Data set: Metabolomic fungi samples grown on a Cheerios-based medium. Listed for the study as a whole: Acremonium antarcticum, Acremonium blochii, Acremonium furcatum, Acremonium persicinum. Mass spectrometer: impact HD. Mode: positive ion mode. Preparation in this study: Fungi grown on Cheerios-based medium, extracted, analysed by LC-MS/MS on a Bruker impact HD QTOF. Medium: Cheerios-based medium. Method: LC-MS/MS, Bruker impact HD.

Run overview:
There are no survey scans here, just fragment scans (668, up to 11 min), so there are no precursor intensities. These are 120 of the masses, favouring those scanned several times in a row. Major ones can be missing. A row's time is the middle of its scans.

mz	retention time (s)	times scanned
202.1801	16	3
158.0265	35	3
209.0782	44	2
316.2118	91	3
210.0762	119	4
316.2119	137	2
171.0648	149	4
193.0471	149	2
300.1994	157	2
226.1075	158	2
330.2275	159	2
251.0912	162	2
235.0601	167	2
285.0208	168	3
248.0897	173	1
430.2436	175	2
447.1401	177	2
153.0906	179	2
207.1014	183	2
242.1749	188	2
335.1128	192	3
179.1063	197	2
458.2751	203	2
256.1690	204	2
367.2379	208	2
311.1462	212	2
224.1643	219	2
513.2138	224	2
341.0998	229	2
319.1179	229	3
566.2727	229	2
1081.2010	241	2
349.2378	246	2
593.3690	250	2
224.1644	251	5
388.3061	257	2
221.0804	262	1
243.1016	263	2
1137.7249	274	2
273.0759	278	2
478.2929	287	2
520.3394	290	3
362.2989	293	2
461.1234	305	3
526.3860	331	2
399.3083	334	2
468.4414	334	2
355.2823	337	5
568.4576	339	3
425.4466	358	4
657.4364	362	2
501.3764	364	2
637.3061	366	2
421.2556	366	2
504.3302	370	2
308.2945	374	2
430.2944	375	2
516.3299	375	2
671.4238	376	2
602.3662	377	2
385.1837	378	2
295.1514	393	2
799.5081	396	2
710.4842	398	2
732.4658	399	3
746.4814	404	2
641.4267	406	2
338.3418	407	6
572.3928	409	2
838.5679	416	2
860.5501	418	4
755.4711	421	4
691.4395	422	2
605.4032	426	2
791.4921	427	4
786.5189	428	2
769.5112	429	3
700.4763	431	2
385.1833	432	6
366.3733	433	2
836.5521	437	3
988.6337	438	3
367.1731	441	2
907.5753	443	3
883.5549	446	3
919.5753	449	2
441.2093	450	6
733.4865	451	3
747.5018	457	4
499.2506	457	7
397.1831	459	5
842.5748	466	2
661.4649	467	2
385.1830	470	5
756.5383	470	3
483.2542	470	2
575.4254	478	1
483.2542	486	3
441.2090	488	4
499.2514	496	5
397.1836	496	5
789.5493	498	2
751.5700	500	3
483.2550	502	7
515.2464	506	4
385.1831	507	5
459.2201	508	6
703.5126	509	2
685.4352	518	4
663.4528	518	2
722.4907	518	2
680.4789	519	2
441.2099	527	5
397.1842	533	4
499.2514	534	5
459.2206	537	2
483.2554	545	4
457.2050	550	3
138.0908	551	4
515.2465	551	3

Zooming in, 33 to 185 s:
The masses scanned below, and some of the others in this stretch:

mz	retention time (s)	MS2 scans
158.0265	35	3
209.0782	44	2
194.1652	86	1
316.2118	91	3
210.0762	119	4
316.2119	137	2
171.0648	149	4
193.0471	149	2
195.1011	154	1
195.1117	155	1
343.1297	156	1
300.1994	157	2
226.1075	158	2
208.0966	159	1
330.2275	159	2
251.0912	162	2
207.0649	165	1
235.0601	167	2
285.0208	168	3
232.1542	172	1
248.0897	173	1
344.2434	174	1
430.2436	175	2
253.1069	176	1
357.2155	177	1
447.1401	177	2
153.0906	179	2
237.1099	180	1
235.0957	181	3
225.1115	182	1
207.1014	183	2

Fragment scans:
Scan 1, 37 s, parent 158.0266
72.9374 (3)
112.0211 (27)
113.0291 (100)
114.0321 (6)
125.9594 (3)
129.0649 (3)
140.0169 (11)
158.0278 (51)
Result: [M+H]+ of C6H7NO2S, probably Cc1ncsc1CC(=O)O. Confidence 0.74.
Possible structures for C6H7NO2S [M+H]+ (probability): Cc1ncsc1CC(=O)O 0.74 | something else 0.26
Assigned peaks: 158.0278 C6H8NO2S+ (precursor) | 140.0169 C6H6NOS+ (loss of H2O) | 112.0211 C5H6NS+ (loss of CH2O2)

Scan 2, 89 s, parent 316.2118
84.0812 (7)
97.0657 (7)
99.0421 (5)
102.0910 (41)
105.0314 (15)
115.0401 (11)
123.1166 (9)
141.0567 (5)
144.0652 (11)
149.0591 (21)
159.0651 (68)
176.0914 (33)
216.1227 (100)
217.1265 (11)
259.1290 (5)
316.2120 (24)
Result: [M+H]+ of C16H29NO5; best candidate, uncertain: COC(=O)CCC(=O)OCCN1C(C)(C)CC(O)CC1(C)C. Confidence 0.52.
Possible structures for C16H29NO5 [M+H]+ (probability): COC(=O)CCC(=O)OCCN1C(C)(C)CC(O)CC1(C)C 0.52 | C=C(CC(=O)OC)OOCCN1C(C)(C)CC(O)CC1(C)C 0.06 | COC(=O)CCC(=O)OCCN1C(C)(C)CCC(O)C1(C)C 0.03 | something else 0.39
Assigned peaks: 316.2120 C16H30NO5+ (precursor) | 216.1227 C10H18NO4+ | 176.0914 C7H14NO4+ | 159.0651 C7H11O4+ | 149.0591 C9H9O2+ | 144.0652 C6H10NO3+ | 123.1166 C9H15+ | 102.0910 C5H12NO+ | 84.0812 C5H10N+

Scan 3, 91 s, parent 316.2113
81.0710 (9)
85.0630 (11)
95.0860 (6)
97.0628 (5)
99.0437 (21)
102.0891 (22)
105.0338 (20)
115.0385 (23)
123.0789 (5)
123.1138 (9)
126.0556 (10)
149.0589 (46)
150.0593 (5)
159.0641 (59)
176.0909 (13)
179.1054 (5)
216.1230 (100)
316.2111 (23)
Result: Tentatively COC(=O)CCC(=O)OCCN1C(C)(C)CC(O)CC1(C)C or a related isomer (C16H29NO5, [M+H]+). Confidence 0.52.
Possible structures for C16H29NO5 [M+H]+ (probability): COC(=O)CCC(=O)OCCN1C(C)(C)CC(O)CC1(C)C 0.41 | C=C(CC(=O)OC)OOCCN1C(C)(C)CC(O)CC1(C)C 0.07 | COC(=O)CCC(=O)OCCN1C(C)(C)CCC(O)C1(C)C 0.05 | something else 0.47
Assigned peaks: 316.2111 C16H30NO5+ (precursor) | 216.1230 C10H18NO4+ | 176.0909 C7H14NO4+ | 159.0641 C7H11O4+ | 149.0589 C9H9O2+ | 126.0556 C6H8NO2+ | 115.0385 C5H7O3+ | 105.0338 C7H5O+ | 99.0437 C5H7O2+ | 95.0860 C7H11+

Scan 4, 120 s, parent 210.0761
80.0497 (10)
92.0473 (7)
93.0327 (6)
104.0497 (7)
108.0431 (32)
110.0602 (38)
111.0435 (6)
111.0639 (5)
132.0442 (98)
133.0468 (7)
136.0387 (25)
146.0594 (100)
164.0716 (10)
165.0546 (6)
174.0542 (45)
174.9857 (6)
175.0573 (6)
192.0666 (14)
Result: C10H12NO4+; most likely C10H11NO4 as [M+H]+. No structure assigned. Confidence 0.99.
Possible structures for C10H11NO4 [M+H]+ (probability): 4-(2-hydroxyanilino)-4-oxobutanoic acid, O=C(O)CCC(=O)Nc1ccccc1O 0.39 | 4-(2-amino-5-hydroxyphenyl)-4-oxobutanoic acid, Nc1ccc(O)cc1C(=O)CCC(=O)O 0.05 | 3-hydroxy-4-(2-hydroxyphenyl)iminobutanoic acid, O=C(O)CC(O)C=Nc1ccccc1O 0.03 | something else 0.53
Assigned peaks: 174.0542 C10H8NO2+ (loss of 2 H2O) | 165.0546 C9H9O3+ (loss of CH3NO) | 146.0594 C9H8NO+ (loss of CH2O2 + H2O) | 136.0387 C7H6NO2+ (loss of C3H6O2) | 132.0442 C8H6NO+ (loss of C2H6O3) | 111.0435 C6H7O2+ (loss of C4H5NO2) | 110.0602 C6H8NO+ | 104.0497 C7H6N+ | 93.0327 C6H5O+ | 80.0497 C5H6N+

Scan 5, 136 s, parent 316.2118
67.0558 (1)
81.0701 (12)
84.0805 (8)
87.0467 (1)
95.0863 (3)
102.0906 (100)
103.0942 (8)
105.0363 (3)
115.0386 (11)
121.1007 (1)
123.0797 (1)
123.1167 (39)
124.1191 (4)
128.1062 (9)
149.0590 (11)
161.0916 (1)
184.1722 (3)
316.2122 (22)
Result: C16H30NO5+; most likely C16H29NO5 as [M+H]+. No structure assigned. Confidence 0.90. Likely class: Fatty Acyls.
Possible structures for C16H29NO5 [M+H]+ (probability): COC(=O)CCC(=O)OCCN1C(C)(C)CC(O)CC1(C)C 0.11 | CC1(C)CC(OC(=O)CCCC(=O)O)CC(C)(C)N1CCO (in silico) 0.03 | COC(=O)CCC(=O)OC1CC(C)(C)N(CCO)C(C)(C)C1 (in silico) 0.03 | something else 0.83
Assigned peaks: 316.2122 C16H30NO5+ (precursor) | 149.0590 C9H9O2+ | 128.1062 C7H14NO+ | 123.1167 C9H15+ | 115.0386 C5H7O3+ | 102.0906 C5H12NO+ | 84.0805 C5H10N+ | 81.0701 C6H9+

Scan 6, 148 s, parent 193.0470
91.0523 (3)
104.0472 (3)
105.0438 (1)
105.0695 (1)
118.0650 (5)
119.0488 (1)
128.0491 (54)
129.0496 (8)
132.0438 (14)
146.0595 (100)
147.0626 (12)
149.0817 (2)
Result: Best ion formula, uncertain: C8H10NaO4+. Another ion of the same compound would help confirm this. Much of the strong signal is not assigned to this ion.

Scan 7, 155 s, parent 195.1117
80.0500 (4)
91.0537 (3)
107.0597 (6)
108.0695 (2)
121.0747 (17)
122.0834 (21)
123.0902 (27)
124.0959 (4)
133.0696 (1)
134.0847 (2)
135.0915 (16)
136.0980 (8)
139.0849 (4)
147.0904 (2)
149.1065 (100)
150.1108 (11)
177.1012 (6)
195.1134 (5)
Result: C10H15N2O2+; most likely C10H14N2O2 as [M+H]+. No structure assigned. Confidence 0.96. Likely class: Diazines.
Possible structures for C10H14N2O2 [M+H]+ (probability): 4-(5,6-dimethylpyrazin-2-yl)butanoic acid, Cc1ncc(CCCC(=O)O)nc1C 0.10 | Cc1cnc(C)c(CCCC(=O)O)n1 (in silico) 0.07 | Cc1cnc(CCCC(=O)O)c(C)n1 (in silico) 0.04 | something else 0.79
Assigned peaks: 195.1134 C10H15N2O2+ (precursor) | 177.1012 C10H13N2O+ (loss of H2O) | 149.1065 C9H13N2+ (loss of CH2O2) | 135.0915 C8H11N2+ (loss of C2H4O2) | 122.0834 C7H10N2+• | 107.0597 C6H7N2+ (loss of C4H8O2)

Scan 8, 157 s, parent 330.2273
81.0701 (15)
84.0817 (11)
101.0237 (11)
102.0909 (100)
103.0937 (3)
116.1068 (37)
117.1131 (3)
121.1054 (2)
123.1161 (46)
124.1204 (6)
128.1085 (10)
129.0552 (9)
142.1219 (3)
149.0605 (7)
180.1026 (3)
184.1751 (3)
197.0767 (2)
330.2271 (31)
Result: C17H32NO5+; most likely C17H31NO5 as [M+H]+. No structure assigned. Confidence 0.77.
Possible structures for C17H31NO5 [M+H]+ (probability): CCOC(=O)CCC(=O)OC1CC(C)(C)N(CCO)C(C)(C)C1 (in silico) 0.19 | something else 0.81
Assigned peaks: 330.2271 C17H32NO5+ (precursor) | 129.0552 C6H9O3+ | 123.1161 C9H15+ | 116.1068 C6H14NO+ | 102.0909 C5H12NO+ | 101.0237 C4H5O3+ | 81.0701 C6H9+

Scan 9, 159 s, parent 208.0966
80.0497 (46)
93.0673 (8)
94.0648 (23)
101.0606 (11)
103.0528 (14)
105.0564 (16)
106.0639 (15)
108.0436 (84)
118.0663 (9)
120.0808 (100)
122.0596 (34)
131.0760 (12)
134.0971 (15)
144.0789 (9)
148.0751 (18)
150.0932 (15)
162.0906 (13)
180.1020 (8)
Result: Ion formula C11H14NO3+; adduct and structure open. Confidence 0.98.
Assigned peaks: 180.1020 C10H14NO2+ (loss of CO) | 162.0906 C10H12NO+ (loss of CH2O2) | 148.0751 C9H10NO+ (loss of C2H4O2) | 134.0971 C9H12N+ (loss of C2H2O3) | 122.0596 C7H8NO+ (loss of C4H6O2) | 120.0808 C8H10N+ (loss of C3H4O3) | 108.0436 C6H6NO+ | 105.0564 C7H7N+• | 94.0648 C6H8N+ | 80.0497 C5H6N+

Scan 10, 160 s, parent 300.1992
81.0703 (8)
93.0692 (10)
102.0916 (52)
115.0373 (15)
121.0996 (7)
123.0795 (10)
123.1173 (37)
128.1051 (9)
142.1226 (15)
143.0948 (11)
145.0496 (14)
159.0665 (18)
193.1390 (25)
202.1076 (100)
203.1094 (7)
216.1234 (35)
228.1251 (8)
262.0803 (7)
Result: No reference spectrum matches. Formula: undetermined. Low-mass fragments fit 142.1226 C8H16NO+, 102.0916 C5H12NO+, 93.0692 C7H9+, 81.0703 C6H9+.

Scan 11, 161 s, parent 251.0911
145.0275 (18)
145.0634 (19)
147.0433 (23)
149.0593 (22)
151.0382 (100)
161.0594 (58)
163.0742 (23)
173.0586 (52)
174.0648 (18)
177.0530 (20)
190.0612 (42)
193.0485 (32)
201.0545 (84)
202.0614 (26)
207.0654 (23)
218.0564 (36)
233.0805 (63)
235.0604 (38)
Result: C13H15O5+; most likely C13H14O5 as [M+H]+. No structure assigned. Confidence 0.92.
Assigned peaks: 235.0604 C12H11O5+ (loss of CH4) | 233.0805 C13H13O4+ (loss of H2O) | 218.0564 C12H10O4+• | 207.0654 C11H11O4+ (loss of C2H4O) | 202.0614 C12H10O3+• | 201.0545 C12H9O3+ | 193.0485 C10H9O4+ (loss of C3H6O) | 190.0612 C11H10O3+• | 173.0586 C11H9O2+ (loss of C2H6O3) | 163.0742 C10H11O2+ (loss of C3H4O3) | 161.0594 C10H9O2+ (loss of C3H6O3) | 151.0382 C8H7O3+ | 149.0593 C9H9O2+ | 147.0433 C9H7O2+ | 145.0275 C9H5O2+

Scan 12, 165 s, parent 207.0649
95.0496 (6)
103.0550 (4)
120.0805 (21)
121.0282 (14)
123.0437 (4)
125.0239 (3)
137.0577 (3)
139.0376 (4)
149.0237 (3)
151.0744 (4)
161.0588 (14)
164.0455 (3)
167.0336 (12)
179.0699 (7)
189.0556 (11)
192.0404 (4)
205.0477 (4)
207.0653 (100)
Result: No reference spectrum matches. Formula: undetermined. Losses from the precursor: CO to 179.0699, CH2O2 to 161.0588. Low-mass fragments fit 95.0496 C6H7O+.

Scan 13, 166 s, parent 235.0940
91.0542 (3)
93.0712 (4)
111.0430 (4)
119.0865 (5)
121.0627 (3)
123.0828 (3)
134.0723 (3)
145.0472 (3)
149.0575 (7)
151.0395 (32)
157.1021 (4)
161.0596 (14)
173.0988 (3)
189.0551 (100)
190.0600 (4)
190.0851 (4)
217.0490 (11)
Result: Best ion formula, uncertain: C11H16NaO4+. Another ion of the same compound would help confirm this. Much of the strong signal is not assigned to this ion.

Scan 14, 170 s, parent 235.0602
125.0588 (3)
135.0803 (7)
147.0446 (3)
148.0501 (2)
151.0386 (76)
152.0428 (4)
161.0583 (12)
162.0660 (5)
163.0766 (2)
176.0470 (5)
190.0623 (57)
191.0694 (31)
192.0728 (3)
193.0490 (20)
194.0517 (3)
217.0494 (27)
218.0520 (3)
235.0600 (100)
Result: C12H11O5+; most likely C12H10O5 as [M+H]+. No structure assigned. Confidence 1.00.
Possible structures for C12H10O5 [M+H]+ (probability): Cc1cc(O)cc2oc(CC(=O)O)cc(=O)c12 (in silico) 0.09 | 2-(5-hydroxy-7-methyl-2-oxochromen-4-yl)acetic acid, Cc1cc(O)c2c(CC(=O)O)cc(=O)oc2c1 0.05 | COc1ccc2c(CC(=O)O)cc(=O)oc2c1 0.03 | something else 0.83
Assigned peaks: 235.0600 C12H11O5+ (precursor) | 217.0494 C12H9O4+ (loss of H2O) | 193.0490 C10H9O4+ (loss of C2H2O) | 191.0694 C11H11O3+ (loss of CO2) | 190.0623 C11H10O3+• | 151.0386 C8H7O3+ (loss of C4H4O2) | 135.0803 C9H11O+ (loss of C3O4)

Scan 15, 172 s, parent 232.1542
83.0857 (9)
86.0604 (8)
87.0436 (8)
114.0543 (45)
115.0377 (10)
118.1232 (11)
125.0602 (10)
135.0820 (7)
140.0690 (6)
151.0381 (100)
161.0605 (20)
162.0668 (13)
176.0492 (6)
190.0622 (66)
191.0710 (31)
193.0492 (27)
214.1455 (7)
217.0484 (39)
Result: Best ion formula, uncertain: C11H22NO4+. Much of the strong signal is not assigned to this ion.

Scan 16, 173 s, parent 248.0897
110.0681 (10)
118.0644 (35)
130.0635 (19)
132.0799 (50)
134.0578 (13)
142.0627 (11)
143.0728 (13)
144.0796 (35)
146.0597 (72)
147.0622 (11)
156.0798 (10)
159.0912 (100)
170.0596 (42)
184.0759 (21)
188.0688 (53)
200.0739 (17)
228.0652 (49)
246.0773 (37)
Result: Best ion formula, uncertain: C11H15NNaO4+. A better scan would help confirm this. Confidence 0.76.
Assigned peaks: 188.0688 C9H11NNaO2+ (loss of C2H4O2) | 170.0596 C11H8NO+ | 156.0798 C11H10N+ | 146.0597 C9H8NO+ | 144.0796 C10H10N+ | 143.0728 C10H9N+• | 142.0627 C8H9NNa+ | 134.0578 C6H9NNaO+ | 132.0799 C9H10N+ | 118.0644 C8H8N+

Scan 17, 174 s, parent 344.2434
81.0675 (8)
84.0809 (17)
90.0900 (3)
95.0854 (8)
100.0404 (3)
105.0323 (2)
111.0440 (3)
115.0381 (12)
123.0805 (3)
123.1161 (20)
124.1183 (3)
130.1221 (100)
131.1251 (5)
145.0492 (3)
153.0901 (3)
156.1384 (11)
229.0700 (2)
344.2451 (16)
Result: C18H34NO5+; most likely C18H33NO5 as [M+H]+. No structure assigned. Confidence 0.90.
Assigned peaks: 344.2451 C18H34NO5+ (precursor) | 156.1384 C9H18NO+ | 130.1221 C7H16NO+ | 123.1161 C9H15+ | 115.0381 C5H7O3+ | 95.0854 C7H11+ | 84.0809 C5H10N+

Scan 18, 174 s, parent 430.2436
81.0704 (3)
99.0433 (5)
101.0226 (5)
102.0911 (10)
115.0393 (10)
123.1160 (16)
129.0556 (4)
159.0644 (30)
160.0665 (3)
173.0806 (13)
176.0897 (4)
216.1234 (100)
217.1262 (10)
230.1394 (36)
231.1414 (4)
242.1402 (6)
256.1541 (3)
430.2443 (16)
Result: [M+H]+ of C21H35NO8, probably COC(=O)CCC(=O)OCCN1C(C)(C)CC(OC(=O)CCC(=O)OC)CC1(C)C. Confidence 0.76.
Possible structures for C21H35NO8 [M+H]+ (probability): COC(=O)CCC(=O)OCCN1C(C)(C)CC(OC(=O)CCC(=O)OC)CC1(C)C 0.76 | something else 0.24
Assigned peaks: 430.2443 C21H36NO8+ (precursor) | 216.1234 C10H18NO4+ | 173.0806 C8H13O4+ | 159.0644 C7H11O4+ from *CCOC(=O)CCC(=O)OC | 123.1160 C9H15+ | 115.0393 C5H7O3+ from *C(=O)CCC(=O)OC | 102.0911 C5H12NO+ | 101.0226 C4H5O3+ | 99.0433 C5H7O2+

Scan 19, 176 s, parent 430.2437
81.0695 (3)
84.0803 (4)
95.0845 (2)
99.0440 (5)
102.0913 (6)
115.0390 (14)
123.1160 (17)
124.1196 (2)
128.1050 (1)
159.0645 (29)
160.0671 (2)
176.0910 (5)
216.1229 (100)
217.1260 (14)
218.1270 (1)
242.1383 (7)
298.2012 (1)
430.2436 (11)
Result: [M+H]+ of C21H35NO8, probably COC(=O)CCC(=O)OCCN1C(C)(C)CC(OC(=O)CCC(=O)OC)CC1(C)C. Confidence 0.78.
Possible structures for C21H35NO8 [M+H]+ (probability): COC(=O)CCC(=O)OCCN1C(C)(C)CC(OC(=O)CCC(=O)OC)CC1(C)C 0.78 | something else 0.22
Assigned peaks: 430.2436 C21H36NO8+ (precursor) | 242.1383 C12H20NO4+ | 216.1229 C10H18NO4+ | 176.0910 C7H14NO4+ | 159.0645 C7H11O4+ from *CCOC(=O)CCC(=O)OC | 123.1160 C9H15+ | 115.0390 C5H7O3+ from *C(=O)CCC(=O)OC | 102.0913 C5H12NO+ | 99.0440 C5H7O2+

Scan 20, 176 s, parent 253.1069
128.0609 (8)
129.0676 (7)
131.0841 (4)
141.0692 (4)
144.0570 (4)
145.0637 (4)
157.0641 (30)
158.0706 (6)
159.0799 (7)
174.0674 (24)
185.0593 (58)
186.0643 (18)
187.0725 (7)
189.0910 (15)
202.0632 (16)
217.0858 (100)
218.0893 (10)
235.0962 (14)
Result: C13H17O5+; most likely C13H16O5 as [M+H]+. No structure assigned. Confidence 0.84.
Possible structures for C13H16O5 [M+H]+ (probability): COc1cc2c(c(O)c1CCO)C(=O)CCC2O 0.14 | leptothalenone A, COc1cc2c(c(O)c1C(C)O)C(=O)CCC2O 0.14 | Peniciisocoumarin C, COc1ccc2c(c1O)C(=O)OC(CCCO)C2 0.06 | something else 0.66
Assigned peaks: 235.0962 C13H15O4+ (loss of H2O) | 217.0858 C13H13O3+ (loss of 2 H2O) | 189.0910 C12H13O2+ (loss of CH2O2 + H2O) | 185.0593 C12H9O2+ | 174.0674 C11H10O2+• | 159.0799 C11H11O+ (loss of C2H6O4) | 157.0641 C11H9O+ | 145.0637 C10H9O+ | 141.0692 C11H9+

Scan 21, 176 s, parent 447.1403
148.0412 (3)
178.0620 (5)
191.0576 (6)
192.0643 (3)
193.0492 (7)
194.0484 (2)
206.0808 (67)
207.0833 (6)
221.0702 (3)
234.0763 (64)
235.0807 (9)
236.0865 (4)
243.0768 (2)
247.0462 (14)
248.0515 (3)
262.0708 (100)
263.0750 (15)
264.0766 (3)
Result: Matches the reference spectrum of Trichodermamide C. Formula C21H22N2O9, ion [M+H]+, structure COc1ccc2cc(N(C)C(=O)C3=NOC4C(O)C=CC(O)C4(O)C3)c(=O)oc2c1OC.
Assigned peaks: 262.0708 C13H12NO5+ from *C(=O)N(C)c1cc2ccc(OC)c(OC)c2oc1=O | 247.0462 C12H9NO5+• | 243.0768 C13H11N2O3+ | 234.0763 C12H12NO4+ from *N(C)c1cc2ccc(OC)c(OC)c2oc1=O | 221.0702 C14H9N2O+ | 206.0808 C11H12NO3+ | 193.0492 C10H9O4+ | 192.0643 C10H10NO3+

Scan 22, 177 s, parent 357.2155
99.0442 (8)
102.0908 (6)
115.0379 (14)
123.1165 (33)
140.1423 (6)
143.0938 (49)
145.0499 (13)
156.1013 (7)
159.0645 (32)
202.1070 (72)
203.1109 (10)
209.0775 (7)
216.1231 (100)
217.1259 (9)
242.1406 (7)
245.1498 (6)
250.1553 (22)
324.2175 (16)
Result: Probably not a sample metabolite as such: magnesium adduct ion, MgC17H34N2O2Cl+. Confidence 0.51.

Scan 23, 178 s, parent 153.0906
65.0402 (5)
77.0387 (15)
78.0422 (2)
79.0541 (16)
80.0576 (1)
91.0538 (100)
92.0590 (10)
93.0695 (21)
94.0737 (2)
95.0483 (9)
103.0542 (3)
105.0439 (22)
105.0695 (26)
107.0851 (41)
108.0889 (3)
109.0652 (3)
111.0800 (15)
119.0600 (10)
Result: Ion formula C9H13O2+; adduct and structure open. Confidence 0.99.
Assigned peaks: 111.0800 C7H11O+ (loss of C2H2O) | 107.0851 C8H11+ (loss of CH2O2) | 105.0695 C8H9+ (loss of CH4O2) | 95.0483 C6H7O+ (loss of C3H6O) | 93.0695 C7H9+ (loss of C2H4O2) | 91.0538 C7H7+ (loss of C2H6O2) | 79.0541 C6H7+ (loss of C3H6O2) | 77.0387 C6H5+ (loss of C3H8O2)

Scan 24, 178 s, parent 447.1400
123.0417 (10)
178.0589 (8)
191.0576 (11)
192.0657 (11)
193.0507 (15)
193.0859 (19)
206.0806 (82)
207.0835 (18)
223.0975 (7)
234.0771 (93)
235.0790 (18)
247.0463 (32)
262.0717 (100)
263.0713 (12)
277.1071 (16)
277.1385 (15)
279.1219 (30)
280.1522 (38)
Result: [M+H]+ of C21H22N2O9, probably Trichodermamide C, COc1ccc2cc(N(C)C(=O)C3=NOC4C(O)C=CC(O)C4(O)C3)c(=O)oc2c1OC.

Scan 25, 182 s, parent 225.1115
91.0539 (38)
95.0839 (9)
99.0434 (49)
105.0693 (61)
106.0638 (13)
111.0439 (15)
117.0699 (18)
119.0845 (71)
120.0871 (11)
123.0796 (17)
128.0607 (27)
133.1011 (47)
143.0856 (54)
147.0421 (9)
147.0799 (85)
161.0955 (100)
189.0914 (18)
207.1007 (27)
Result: C12H17O4+; most likely C12H16O4 as [M+H]+. No structure assigned. Confidence 0.89.
Assigned peaks: 207.1007 C12H15O3+ (loss of H2O) | 189.0914 C12H13O2+ (loss of 2 H2O) | 161.0955 C11H13O+ (loss of CH2O2 + H2O) | 147.0799 C10H11O+ (loss of C2H6O3) | 143.0856 C11H11+ | 133.1011 C10H13+ (loss of C2H4O4) | 119.0845 C9H11+ | 117.0699 C9H9+ | 111.0439 C6H7O2+ | 105.0693 C8H9+ | 99.0434 C5H7O2+ | 91.0539 C7H7+

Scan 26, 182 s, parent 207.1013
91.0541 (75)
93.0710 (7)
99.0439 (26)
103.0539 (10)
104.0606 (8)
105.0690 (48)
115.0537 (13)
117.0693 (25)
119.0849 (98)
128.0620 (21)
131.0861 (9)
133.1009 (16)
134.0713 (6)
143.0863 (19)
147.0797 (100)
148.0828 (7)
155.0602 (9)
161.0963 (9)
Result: Appears at about the same time as scan 25, and together they fit one molecule, C12H16O4, as [M+H]+ there and [M+H-H2O]+ here. That would make the ion C12H15O3+.
Assigned peaks: 161.0963 C11H13O+ (loss of CH2O2) | 147.0797 C10H11O+ (loss of C2H4O2) | 133.1009 C10H13+ (loss of C2H2O3) | 131.0861 C10H11+ (loss of C2H4O3) | 128.0620 C10H8+• | 119.0849 C9H11+ (loss of C3H4O3) | 117.0693 C9H9+ (loss of C3H6O3) | 115.0537 C9H7+ (loss of C3H8O3) | 105.0690 C8H9+ | 103.0539 C8H7+ | 91.0541 C7H7+

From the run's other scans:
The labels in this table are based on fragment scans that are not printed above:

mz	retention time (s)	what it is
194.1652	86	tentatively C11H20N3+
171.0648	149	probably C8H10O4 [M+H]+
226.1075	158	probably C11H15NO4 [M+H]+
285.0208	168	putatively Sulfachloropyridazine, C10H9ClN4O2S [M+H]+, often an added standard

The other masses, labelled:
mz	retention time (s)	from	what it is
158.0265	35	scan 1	likely Cc1ncsc1CC(=O)O, C6H7NO2S [M+H]+
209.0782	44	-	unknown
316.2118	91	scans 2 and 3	tentatively COC(=O)CCC(=O)OCCN1C(C)(C)CC(O)CC1(C)C, C16H29NO5 [M+H]+, usually a lab contaminant
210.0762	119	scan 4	probably C10H11NO4 [M+H]+
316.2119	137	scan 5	probably C16H29NO5 [M+H]+
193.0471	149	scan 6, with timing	probably [M+Na]+ of the molecule that gives 171.0648 (C8H10O4)
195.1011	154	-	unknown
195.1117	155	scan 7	probably C10H14N2O2 [M+H]+
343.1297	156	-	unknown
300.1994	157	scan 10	unknown
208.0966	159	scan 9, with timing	probably [M+H-H2O]+ of the molecule that gives 226.1075 (C11H15NO4)
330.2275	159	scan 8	probably C17H31NO5 [M+H]+
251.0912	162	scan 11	probably C13H14O5 [M+H]+
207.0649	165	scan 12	unknown
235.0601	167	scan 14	probably C12H10O5 [M+H]+
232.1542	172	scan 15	tentatively C11H22NO4+ (the spectrum may be mixed)
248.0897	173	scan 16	tentatively C11H15NNaO4+
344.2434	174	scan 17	probably C18H33NO5 [M+H]+
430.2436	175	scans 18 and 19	likely COC(=O)CCC(=O)OCCN1C(C)(C)CC(OC(=O)CCC(=O)OC)CC1(C)C, C21H35NO8 [M+H]+, usually a lab contaminant
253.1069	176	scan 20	probably C13H16O5 [M+H]+
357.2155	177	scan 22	probably a magnesium adduct ion
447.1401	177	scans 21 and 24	putatively Trichodermamide C, C21H22N2O9 [M+H]+
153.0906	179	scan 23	C9H13O2+
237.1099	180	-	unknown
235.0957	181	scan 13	tentatively C11H16NaO4+ (the spectrum may be mixed)
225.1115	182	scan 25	probably C12H16O4 [M+H]+
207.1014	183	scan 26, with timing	probably [M+H-H2O]+ of the molecule that gives 225.1115 (C12H16O4)

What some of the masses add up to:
- At 149 s, 2 masses probably come from one molecule, C8H10O4: 171.0648 [M+H]+ and 193.0471 [M+Na]+.
- At 158 s, 2 masses probably come from one molecule, C11H15NO4: 226.1075 [M+H]+ and 208.0966 [M+H-H2O]+.
- At 182 s, 2 masses probably come from one molecule, C12H16O4: 225.1115 [M+H]+ and 207.1014 [M+H-H2O]+.